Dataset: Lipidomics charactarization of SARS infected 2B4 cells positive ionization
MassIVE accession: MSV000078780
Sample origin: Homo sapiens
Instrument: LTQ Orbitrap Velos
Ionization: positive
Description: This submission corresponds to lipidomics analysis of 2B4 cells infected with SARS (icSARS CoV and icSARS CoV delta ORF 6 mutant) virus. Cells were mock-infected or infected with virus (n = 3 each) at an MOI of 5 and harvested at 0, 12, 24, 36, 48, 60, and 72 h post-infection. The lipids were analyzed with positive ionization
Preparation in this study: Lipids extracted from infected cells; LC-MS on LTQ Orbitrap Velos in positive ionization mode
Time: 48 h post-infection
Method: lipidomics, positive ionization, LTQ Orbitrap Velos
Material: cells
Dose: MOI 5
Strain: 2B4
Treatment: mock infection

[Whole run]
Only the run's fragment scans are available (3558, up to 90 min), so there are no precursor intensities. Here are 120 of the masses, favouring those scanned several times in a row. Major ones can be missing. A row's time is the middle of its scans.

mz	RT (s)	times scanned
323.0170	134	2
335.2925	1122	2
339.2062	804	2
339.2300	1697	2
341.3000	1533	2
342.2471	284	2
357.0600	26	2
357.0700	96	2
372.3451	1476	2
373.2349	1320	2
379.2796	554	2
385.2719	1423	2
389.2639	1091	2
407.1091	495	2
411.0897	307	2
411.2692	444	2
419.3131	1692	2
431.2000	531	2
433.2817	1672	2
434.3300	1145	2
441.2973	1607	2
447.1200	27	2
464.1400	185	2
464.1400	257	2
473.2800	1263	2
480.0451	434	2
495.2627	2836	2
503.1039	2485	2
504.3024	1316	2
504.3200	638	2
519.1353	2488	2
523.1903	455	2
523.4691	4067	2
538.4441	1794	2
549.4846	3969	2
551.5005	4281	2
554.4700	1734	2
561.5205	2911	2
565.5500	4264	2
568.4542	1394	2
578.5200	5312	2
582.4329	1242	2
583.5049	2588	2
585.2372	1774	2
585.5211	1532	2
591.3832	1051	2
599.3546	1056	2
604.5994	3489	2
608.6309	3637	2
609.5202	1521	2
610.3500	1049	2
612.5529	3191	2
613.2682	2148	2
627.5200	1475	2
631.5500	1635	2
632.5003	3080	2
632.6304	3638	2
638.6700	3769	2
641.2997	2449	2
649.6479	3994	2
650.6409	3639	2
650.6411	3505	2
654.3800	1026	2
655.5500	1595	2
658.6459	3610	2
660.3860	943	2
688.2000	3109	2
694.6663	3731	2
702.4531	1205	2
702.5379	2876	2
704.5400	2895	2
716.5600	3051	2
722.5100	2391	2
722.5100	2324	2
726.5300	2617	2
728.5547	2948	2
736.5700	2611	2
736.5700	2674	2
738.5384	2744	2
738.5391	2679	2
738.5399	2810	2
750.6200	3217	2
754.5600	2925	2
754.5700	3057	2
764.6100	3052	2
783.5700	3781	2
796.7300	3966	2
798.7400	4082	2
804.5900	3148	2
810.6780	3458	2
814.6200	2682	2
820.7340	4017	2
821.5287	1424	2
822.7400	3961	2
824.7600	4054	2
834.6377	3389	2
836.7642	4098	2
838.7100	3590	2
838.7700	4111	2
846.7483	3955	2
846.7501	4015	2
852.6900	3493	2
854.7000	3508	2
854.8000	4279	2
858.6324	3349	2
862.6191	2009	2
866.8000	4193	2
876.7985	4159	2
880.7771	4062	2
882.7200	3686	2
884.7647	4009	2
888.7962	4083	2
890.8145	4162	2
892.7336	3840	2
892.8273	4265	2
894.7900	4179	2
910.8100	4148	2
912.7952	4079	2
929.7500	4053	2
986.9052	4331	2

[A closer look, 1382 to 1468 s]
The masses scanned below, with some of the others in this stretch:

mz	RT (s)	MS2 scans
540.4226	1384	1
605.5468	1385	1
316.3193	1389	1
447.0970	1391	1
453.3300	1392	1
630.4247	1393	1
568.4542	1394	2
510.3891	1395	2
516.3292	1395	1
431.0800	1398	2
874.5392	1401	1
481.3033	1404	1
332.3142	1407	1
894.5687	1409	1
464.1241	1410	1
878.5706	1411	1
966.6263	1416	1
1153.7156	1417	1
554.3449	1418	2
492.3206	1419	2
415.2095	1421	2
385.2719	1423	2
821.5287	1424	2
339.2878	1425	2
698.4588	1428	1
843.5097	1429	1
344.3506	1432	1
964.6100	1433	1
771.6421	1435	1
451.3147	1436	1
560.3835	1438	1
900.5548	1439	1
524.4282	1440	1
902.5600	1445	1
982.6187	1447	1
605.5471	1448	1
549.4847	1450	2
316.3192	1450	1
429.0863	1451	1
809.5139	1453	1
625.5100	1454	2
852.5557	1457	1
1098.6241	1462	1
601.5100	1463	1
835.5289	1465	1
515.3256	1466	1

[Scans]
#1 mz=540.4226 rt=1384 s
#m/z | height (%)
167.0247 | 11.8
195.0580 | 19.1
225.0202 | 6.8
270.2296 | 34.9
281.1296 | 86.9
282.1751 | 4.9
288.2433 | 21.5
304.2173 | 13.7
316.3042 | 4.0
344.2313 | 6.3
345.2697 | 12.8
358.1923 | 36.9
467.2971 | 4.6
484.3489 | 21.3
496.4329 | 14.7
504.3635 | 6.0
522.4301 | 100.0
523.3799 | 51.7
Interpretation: Best ion formula, uncertain: C31H58NO6+. A better scan would help confirm this. Some main peaks are unassigned, so the spectrum may be mixed.

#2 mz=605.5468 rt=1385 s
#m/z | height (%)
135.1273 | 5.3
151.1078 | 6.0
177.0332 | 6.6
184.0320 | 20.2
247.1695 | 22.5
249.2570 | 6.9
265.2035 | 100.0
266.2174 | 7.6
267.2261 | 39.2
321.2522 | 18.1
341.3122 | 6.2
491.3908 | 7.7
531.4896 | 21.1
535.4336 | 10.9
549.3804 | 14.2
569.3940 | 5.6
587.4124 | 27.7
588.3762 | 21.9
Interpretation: Composition C39H73O4+; not identified further. A better scan would help confirm this.

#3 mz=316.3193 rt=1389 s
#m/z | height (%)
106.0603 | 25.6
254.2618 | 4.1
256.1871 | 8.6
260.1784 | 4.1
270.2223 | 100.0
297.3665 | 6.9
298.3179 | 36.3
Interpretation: Best ion formula, uncertain: C19H42NO2+.

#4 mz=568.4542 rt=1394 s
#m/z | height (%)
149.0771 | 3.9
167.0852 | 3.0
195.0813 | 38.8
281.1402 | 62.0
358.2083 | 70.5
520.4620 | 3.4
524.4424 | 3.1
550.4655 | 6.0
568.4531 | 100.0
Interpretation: Best ion formula, uncertain: C33H62NO6+. A better scan would help confirm this.

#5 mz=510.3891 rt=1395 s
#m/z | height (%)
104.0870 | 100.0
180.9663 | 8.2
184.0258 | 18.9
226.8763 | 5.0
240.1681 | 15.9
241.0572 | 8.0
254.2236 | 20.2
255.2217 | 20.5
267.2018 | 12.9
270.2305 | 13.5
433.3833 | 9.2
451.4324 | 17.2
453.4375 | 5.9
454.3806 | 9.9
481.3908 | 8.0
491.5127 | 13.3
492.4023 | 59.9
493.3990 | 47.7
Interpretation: Composition C26H57NO6P+; not identified further. A better scan would help confirm this.

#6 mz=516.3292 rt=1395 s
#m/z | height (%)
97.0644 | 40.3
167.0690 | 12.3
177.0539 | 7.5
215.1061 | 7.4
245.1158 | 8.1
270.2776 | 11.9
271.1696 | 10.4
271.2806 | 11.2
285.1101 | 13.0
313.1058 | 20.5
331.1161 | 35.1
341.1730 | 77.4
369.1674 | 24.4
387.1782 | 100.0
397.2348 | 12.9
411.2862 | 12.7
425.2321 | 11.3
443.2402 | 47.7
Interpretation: C30H46NO6+; most likely C30H42O6 as [M+NH4]+. No structure assigned.
Peaks:
m/z 443.2402 C26H35O6+
m/z 411.2862 C27H39O3+
m/z 397.2348 C25H33O4+
m/z 387.1782 C22H27O6+
m/z 341.1730 C21H25O4+
m/z 331.1161 C18H19O6+
m/z 285.1101 C17H17O4+
m/z 270.2776 C17H36NO+
m/z 245.1158 C15H17O3+
m/z 215.1061 C14H15O2+
m/z 177.0539 C10H9O3+
m/z 167.0690 C9H11O3+
m/z 97.0644 C6H9O+

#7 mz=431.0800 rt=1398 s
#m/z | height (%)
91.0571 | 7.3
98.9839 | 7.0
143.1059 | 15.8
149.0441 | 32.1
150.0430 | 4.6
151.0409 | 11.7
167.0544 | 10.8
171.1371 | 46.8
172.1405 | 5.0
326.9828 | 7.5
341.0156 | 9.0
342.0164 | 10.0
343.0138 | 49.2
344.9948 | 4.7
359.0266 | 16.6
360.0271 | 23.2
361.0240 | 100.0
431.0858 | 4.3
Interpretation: Small ions: 171.1371 C10H19O2+, 149.0441 C5H9O5+, 143.1059 C8H15O2+.

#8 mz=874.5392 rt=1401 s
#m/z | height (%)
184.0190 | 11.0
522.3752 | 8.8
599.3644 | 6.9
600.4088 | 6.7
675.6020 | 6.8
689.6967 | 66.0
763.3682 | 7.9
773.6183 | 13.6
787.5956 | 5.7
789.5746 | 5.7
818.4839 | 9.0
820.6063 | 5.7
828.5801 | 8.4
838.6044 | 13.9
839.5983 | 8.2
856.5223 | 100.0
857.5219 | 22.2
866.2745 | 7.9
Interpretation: Best ion formula, uncertain: C45H81NO13P+. Another ion of the same compound would help confirm this.

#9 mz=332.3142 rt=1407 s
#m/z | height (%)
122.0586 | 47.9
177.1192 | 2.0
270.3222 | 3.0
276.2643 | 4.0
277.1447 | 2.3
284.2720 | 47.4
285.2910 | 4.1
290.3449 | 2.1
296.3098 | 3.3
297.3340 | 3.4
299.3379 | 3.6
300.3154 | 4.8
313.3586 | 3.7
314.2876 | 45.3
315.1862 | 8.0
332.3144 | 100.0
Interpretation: Best ion formula, uncertain: C19H42NO3+. A better scan would help confirm this.

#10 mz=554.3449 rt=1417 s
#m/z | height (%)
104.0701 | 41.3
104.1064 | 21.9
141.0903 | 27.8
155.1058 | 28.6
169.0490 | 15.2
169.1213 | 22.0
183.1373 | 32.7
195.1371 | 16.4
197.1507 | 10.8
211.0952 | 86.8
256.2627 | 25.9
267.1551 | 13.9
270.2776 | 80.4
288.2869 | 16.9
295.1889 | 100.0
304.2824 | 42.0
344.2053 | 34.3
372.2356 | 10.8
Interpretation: Formula candidates: C33H48NO6+ 0.80. If C33H48NO6+: fragment formulas: 372.2356 C19H34NO6+, 344.2053 C17H30NO6+, 304.2824 C17H38NO3+, 295.1889 C17H27O4+, 270.2776 C17H36NO+, 256.2627 C16H34NO+, 211.0952 C11H15O4+, 195.1371 C12H19O2+, 183.1373 C11H19O2+, 169.1213 C10H17O2+, 169.0490 C8H9O4+, 155.1058 C9H15O2+, 141.0903 C8H13O2+, 104.1064 C5H14NO+, 104.0701 C4H10NO2+.

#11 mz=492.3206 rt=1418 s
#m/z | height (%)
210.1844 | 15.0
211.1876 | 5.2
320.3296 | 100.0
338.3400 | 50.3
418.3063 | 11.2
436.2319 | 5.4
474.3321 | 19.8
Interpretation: Best ion formula, uncertain: C28H47NO4P+. Another ion of the same compound would help confirm this.
Peaks:
m/z 338.3400 C22H44NO+
m/z 320.3296 C22H42N+
m/z 210.1844 C13H24NO+

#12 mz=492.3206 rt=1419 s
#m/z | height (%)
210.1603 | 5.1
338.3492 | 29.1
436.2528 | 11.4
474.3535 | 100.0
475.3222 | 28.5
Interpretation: Best ion formula, uncertain: C28H47NO4P+. Another ion of the same compound would help confirm this. Some main peaks are unassigned, so the spectrum may be mixed.

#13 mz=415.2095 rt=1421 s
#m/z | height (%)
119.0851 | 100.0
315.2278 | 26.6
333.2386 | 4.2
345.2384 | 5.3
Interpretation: Best ion formula, uncertain: C24H31O6+.
Possible structures for C24H30O6 [M+H]+ (probability):
CCc1ccc(C2OC3COC(c4ccc(CC)cc4)OC3C(C(O)CO)O2)cc1 0.13
Dimethyldibenzylidene sorbitol, Cc1ccc(C2OC3COC(c4ccc(C)c(C)c4)OC3C(C(O)CO)O2)cc1C 0.08
other 0.79
Peaks:
m/z 119.0851 C9H11+

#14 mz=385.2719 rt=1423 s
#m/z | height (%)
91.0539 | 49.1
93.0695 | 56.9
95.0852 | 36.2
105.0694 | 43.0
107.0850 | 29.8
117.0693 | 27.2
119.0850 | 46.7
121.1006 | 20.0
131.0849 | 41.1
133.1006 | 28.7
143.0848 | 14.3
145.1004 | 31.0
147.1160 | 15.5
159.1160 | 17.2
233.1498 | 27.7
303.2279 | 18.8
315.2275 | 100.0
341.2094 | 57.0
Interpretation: Composition C25H37O3+; not identified further.
Peaks:
m/z 341.2094 C22H29O3+
m/z 159.1160 C12H15+
m/z 147.1160 C11H15+
m/z 145.1004 C11H13+
m/z 143.0848 C11H11+
m/z 133.1006 C10H13+
m/z 131.0849 C10H11+
m/z 121.1006 C9H13+
m/z 119.0850 C9H11+
m/z 117.0693 C9H9+
m/z 107.0850 C8H11+
m/z 105.0694 C8H9+
m/z 95.0852 C7H11+
m/z 93.0695 C7H9+
m/z 91.0539 C7H7+

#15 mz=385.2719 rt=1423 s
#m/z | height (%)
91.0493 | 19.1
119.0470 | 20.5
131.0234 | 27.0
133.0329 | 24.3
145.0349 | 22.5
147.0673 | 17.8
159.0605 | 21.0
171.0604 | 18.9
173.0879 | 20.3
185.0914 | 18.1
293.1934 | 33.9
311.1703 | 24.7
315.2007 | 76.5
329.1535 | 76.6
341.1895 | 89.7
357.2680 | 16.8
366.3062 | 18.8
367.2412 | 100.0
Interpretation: Best ion formula, uncertain: C25H37O3+. A better scan would help confirm this. Some main peaks are unassigned, so the spectrum may be mixed.

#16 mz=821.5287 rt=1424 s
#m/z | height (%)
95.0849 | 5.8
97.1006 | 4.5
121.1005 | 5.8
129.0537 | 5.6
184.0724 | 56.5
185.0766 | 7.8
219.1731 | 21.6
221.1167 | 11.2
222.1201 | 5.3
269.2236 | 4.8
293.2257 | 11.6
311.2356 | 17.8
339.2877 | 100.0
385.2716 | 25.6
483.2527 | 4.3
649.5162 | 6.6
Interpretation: Small ions: 129.0537 C6H9O3+, 121.1005 C9H13+, 95.0849 C7H11+.

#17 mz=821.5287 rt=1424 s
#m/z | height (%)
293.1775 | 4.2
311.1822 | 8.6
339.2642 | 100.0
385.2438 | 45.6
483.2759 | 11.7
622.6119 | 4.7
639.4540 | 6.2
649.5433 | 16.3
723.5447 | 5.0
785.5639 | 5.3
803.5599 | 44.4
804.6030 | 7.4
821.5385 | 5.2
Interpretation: C46H78O10P+; most likely C46H77O10P as [M+H]+. No structure assigned. Likely class: Glycerophospholipids. A better scan would help confirm this.
Peaks:
m/z 821.5385 C46H78O10P+ (precursor)
m/z 339.2642 C17H40O4P+

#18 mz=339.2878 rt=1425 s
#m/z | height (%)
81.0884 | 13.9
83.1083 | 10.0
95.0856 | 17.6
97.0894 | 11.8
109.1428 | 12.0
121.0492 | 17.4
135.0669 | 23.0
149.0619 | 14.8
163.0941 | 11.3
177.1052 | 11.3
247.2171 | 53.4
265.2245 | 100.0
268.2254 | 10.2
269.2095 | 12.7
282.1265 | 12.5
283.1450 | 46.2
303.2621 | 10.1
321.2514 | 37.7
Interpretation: Composition C21H39O3+; not identified further. A better scan would help confirm this. Some main peaks are unassigned, so the spectrum may be mixed.

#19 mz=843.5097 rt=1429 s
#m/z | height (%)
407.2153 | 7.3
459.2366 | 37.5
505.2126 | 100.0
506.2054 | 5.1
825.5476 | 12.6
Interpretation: Best ion formula, uncertain: C46H77NaO10P+. Another ion of the same compound would help confirm this.

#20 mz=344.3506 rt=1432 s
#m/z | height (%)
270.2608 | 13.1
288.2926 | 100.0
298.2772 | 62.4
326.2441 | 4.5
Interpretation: Composition C21H46NO2+; not identified further. A better scan would help confirm this. Some main peaks are unassigned, so the spectrum may be mixed.

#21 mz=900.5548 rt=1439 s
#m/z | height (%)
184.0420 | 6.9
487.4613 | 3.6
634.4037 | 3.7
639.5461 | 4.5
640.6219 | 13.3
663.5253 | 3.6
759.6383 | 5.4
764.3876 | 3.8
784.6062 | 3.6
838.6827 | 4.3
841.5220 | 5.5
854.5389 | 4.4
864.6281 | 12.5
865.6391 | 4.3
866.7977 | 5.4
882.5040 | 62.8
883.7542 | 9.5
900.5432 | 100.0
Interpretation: Best ion formula, uncertain: C47H83NO13P+. Another ion of the same compound would help confirm this.

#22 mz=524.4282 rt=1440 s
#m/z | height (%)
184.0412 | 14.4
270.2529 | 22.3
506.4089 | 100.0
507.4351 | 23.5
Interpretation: Best ion formula, uncertain: C31H58NO5+. A better scan would help confirm this.

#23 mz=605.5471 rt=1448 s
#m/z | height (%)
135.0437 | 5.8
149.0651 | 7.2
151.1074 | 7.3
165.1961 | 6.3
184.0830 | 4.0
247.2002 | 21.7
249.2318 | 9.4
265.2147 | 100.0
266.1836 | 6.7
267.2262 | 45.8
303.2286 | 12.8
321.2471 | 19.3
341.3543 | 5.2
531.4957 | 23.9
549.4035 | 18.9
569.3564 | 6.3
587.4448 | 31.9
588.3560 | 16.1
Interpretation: Best ion formula, uncertain: C39H73O4+.

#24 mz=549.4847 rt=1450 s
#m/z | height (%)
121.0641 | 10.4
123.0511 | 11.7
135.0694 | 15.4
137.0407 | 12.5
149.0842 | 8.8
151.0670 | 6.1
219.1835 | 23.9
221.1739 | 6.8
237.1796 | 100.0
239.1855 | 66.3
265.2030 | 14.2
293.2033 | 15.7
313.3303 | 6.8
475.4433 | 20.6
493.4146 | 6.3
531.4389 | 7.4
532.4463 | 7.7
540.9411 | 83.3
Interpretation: Composition C35H65O4+; not identified further. A better scan would help confirm this. Some main peaks are unassigned, so the spectrum may be mixed.

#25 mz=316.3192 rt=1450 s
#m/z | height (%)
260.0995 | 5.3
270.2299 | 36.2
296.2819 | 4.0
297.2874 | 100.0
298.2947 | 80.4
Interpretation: Best ion formula, uncertain: C19H42NO2+. A better scan would help confirm this.

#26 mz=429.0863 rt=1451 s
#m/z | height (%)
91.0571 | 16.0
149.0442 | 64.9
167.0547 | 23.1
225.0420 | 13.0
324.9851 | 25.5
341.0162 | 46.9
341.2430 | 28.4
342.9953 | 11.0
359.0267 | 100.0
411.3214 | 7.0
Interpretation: Likely siloxane background ion.

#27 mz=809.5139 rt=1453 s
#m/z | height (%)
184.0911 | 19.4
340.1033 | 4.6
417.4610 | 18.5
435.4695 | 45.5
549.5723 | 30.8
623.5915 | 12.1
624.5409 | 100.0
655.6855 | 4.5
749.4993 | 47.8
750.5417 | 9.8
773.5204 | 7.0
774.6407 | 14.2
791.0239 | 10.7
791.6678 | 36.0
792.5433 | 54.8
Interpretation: Best ion formula, uncertain: C41H78O13P+. A better scan would help confirm this. Some main peaks are unassigned, so the spectrum may be mixed.

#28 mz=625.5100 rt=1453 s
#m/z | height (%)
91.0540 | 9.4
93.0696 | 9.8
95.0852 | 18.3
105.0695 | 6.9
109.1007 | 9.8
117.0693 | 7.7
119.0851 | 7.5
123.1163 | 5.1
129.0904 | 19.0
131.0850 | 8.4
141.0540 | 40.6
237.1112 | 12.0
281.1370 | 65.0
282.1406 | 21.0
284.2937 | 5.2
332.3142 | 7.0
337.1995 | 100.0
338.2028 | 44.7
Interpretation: Small ions: 141.0540 C7H9O3+, 131.0850 C10H11+, 129.0904 C7H13O2+, 123.1163 C9H15+, 119.0851 C9H11+, 117.0693 C9H9+, 109.1007 C8H13+, 105.0695 C8H9+, 95.0852 C7H11+, 93.0696 C7H9+, 91.0540 C7H7+.

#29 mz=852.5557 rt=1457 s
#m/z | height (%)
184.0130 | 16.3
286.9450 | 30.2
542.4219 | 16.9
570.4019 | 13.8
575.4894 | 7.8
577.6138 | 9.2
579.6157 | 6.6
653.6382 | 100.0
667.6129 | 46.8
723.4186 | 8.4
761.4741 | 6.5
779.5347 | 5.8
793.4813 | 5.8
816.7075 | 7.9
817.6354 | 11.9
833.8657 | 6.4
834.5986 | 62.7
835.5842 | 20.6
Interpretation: Best ion formula, uncertain: C43H83NO13P+. A better scan would help confirm this. Some main peaks are unassigned, so the spectrum may be mixed.

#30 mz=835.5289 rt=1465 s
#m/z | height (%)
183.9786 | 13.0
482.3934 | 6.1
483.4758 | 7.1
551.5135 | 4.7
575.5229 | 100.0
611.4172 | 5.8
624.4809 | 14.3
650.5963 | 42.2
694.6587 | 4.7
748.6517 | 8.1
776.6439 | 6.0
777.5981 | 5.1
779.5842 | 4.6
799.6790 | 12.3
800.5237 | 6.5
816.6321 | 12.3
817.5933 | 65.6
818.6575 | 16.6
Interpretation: Best ion formula, uncertain: C48H76NaO10+. Some main peaks are unassigned, so the spectrum may be mixed.

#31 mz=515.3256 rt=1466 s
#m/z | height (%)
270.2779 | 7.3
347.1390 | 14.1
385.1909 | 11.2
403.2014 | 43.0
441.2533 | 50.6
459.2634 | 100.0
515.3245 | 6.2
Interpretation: Best ion formula, uncertain: C31H48O4P+.
Peaks:
m/z 515.3245 C31H48O4P+ (precursor)
m/z 459.2634 C27H40O4P+
m/z 441.2533 C27H38O3P+
m/z 403.2014 C23H32O4P+
m/z 385.1909 C23H30O3P+
m/z 347.1390 C19H24O4P+

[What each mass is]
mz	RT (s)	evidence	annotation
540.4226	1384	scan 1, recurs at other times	tentatively C31H58NO6+ (the spectrum may be mixed) (perhaps background, or a peak's tail)
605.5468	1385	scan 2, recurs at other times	probably C39H73O4+ (perhaps background, or a peak's tail)
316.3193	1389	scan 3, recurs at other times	tentatively C19H42NO2+ (perhaps background, or a peak's tail)
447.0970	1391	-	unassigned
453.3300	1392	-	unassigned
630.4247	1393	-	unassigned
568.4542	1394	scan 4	tentatively C33H62NO6+
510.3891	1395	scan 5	probably C26H57NO6P+
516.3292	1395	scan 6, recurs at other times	probably C30H42O6 [M+NH4]+ (perhaps background, or a peak's tail)
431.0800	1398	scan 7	unassigned
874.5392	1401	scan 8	tentatively C45H81NO13P+
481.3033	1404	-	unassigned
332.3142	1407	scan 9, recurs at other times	tentatively C19H42NO3+ (perhaps background, or a peak's tail)
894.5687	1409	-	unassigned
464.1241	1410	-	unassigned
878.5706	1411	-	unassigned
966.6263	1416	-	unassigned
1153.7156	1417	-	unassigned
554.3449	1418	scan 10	unassigned
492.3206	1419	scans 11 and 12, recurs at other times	tentatively C28H47NO4P+ (perhaps background, or a peak's tail)
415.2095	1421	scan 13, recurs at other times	tentatively C24H31O6+ (perhaps background, or a peak's tail)
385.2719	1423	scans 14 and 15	C25H37O3+
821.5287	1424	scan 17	probably C46H77O10P [M+H]+
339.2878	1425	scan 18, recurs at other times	probably C21H39O3+ (the spectrum may be mixed) (perhaps background, or a peak's tail)
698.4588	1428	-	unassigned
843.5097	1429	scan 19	tentatively C46H77NaO10P+
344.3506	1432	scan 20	probably C21H46NO2+ (the spectrum may be mixed)
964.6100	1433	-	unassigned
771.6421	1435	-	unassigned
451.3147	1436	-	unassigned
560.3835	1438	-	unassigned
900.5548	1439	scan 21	tentatively C47H83NO13P+
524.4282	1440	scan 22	tentatively C31H58NO5+
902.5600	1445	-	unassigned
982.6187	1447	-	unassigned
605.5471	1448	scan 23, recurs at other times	tentatively C39H73O4+ (perhaps background, or a peak's tail)
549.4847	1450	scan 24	probably C35H65O4+ (the spectrum may be mixed)
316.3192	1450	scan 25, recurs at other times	tentatively C19H42NO2+ (perhaps background, or a peak's tail)
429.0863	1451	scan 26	probably a siloxane background ion
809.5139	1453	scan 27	tentatively C41H78O13P+ (the spectrum may be mixed)
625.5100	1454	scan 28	unassigned
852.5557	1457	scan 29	tentatively C43H83NO13P+ (the spectrum may be mixed)
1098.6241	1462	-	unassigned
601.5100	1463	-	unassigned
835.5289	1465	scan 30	tentatively C48H76NaO10+ (the spectrum may be mixed)
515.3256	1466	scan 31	tentatively C31H48O4P+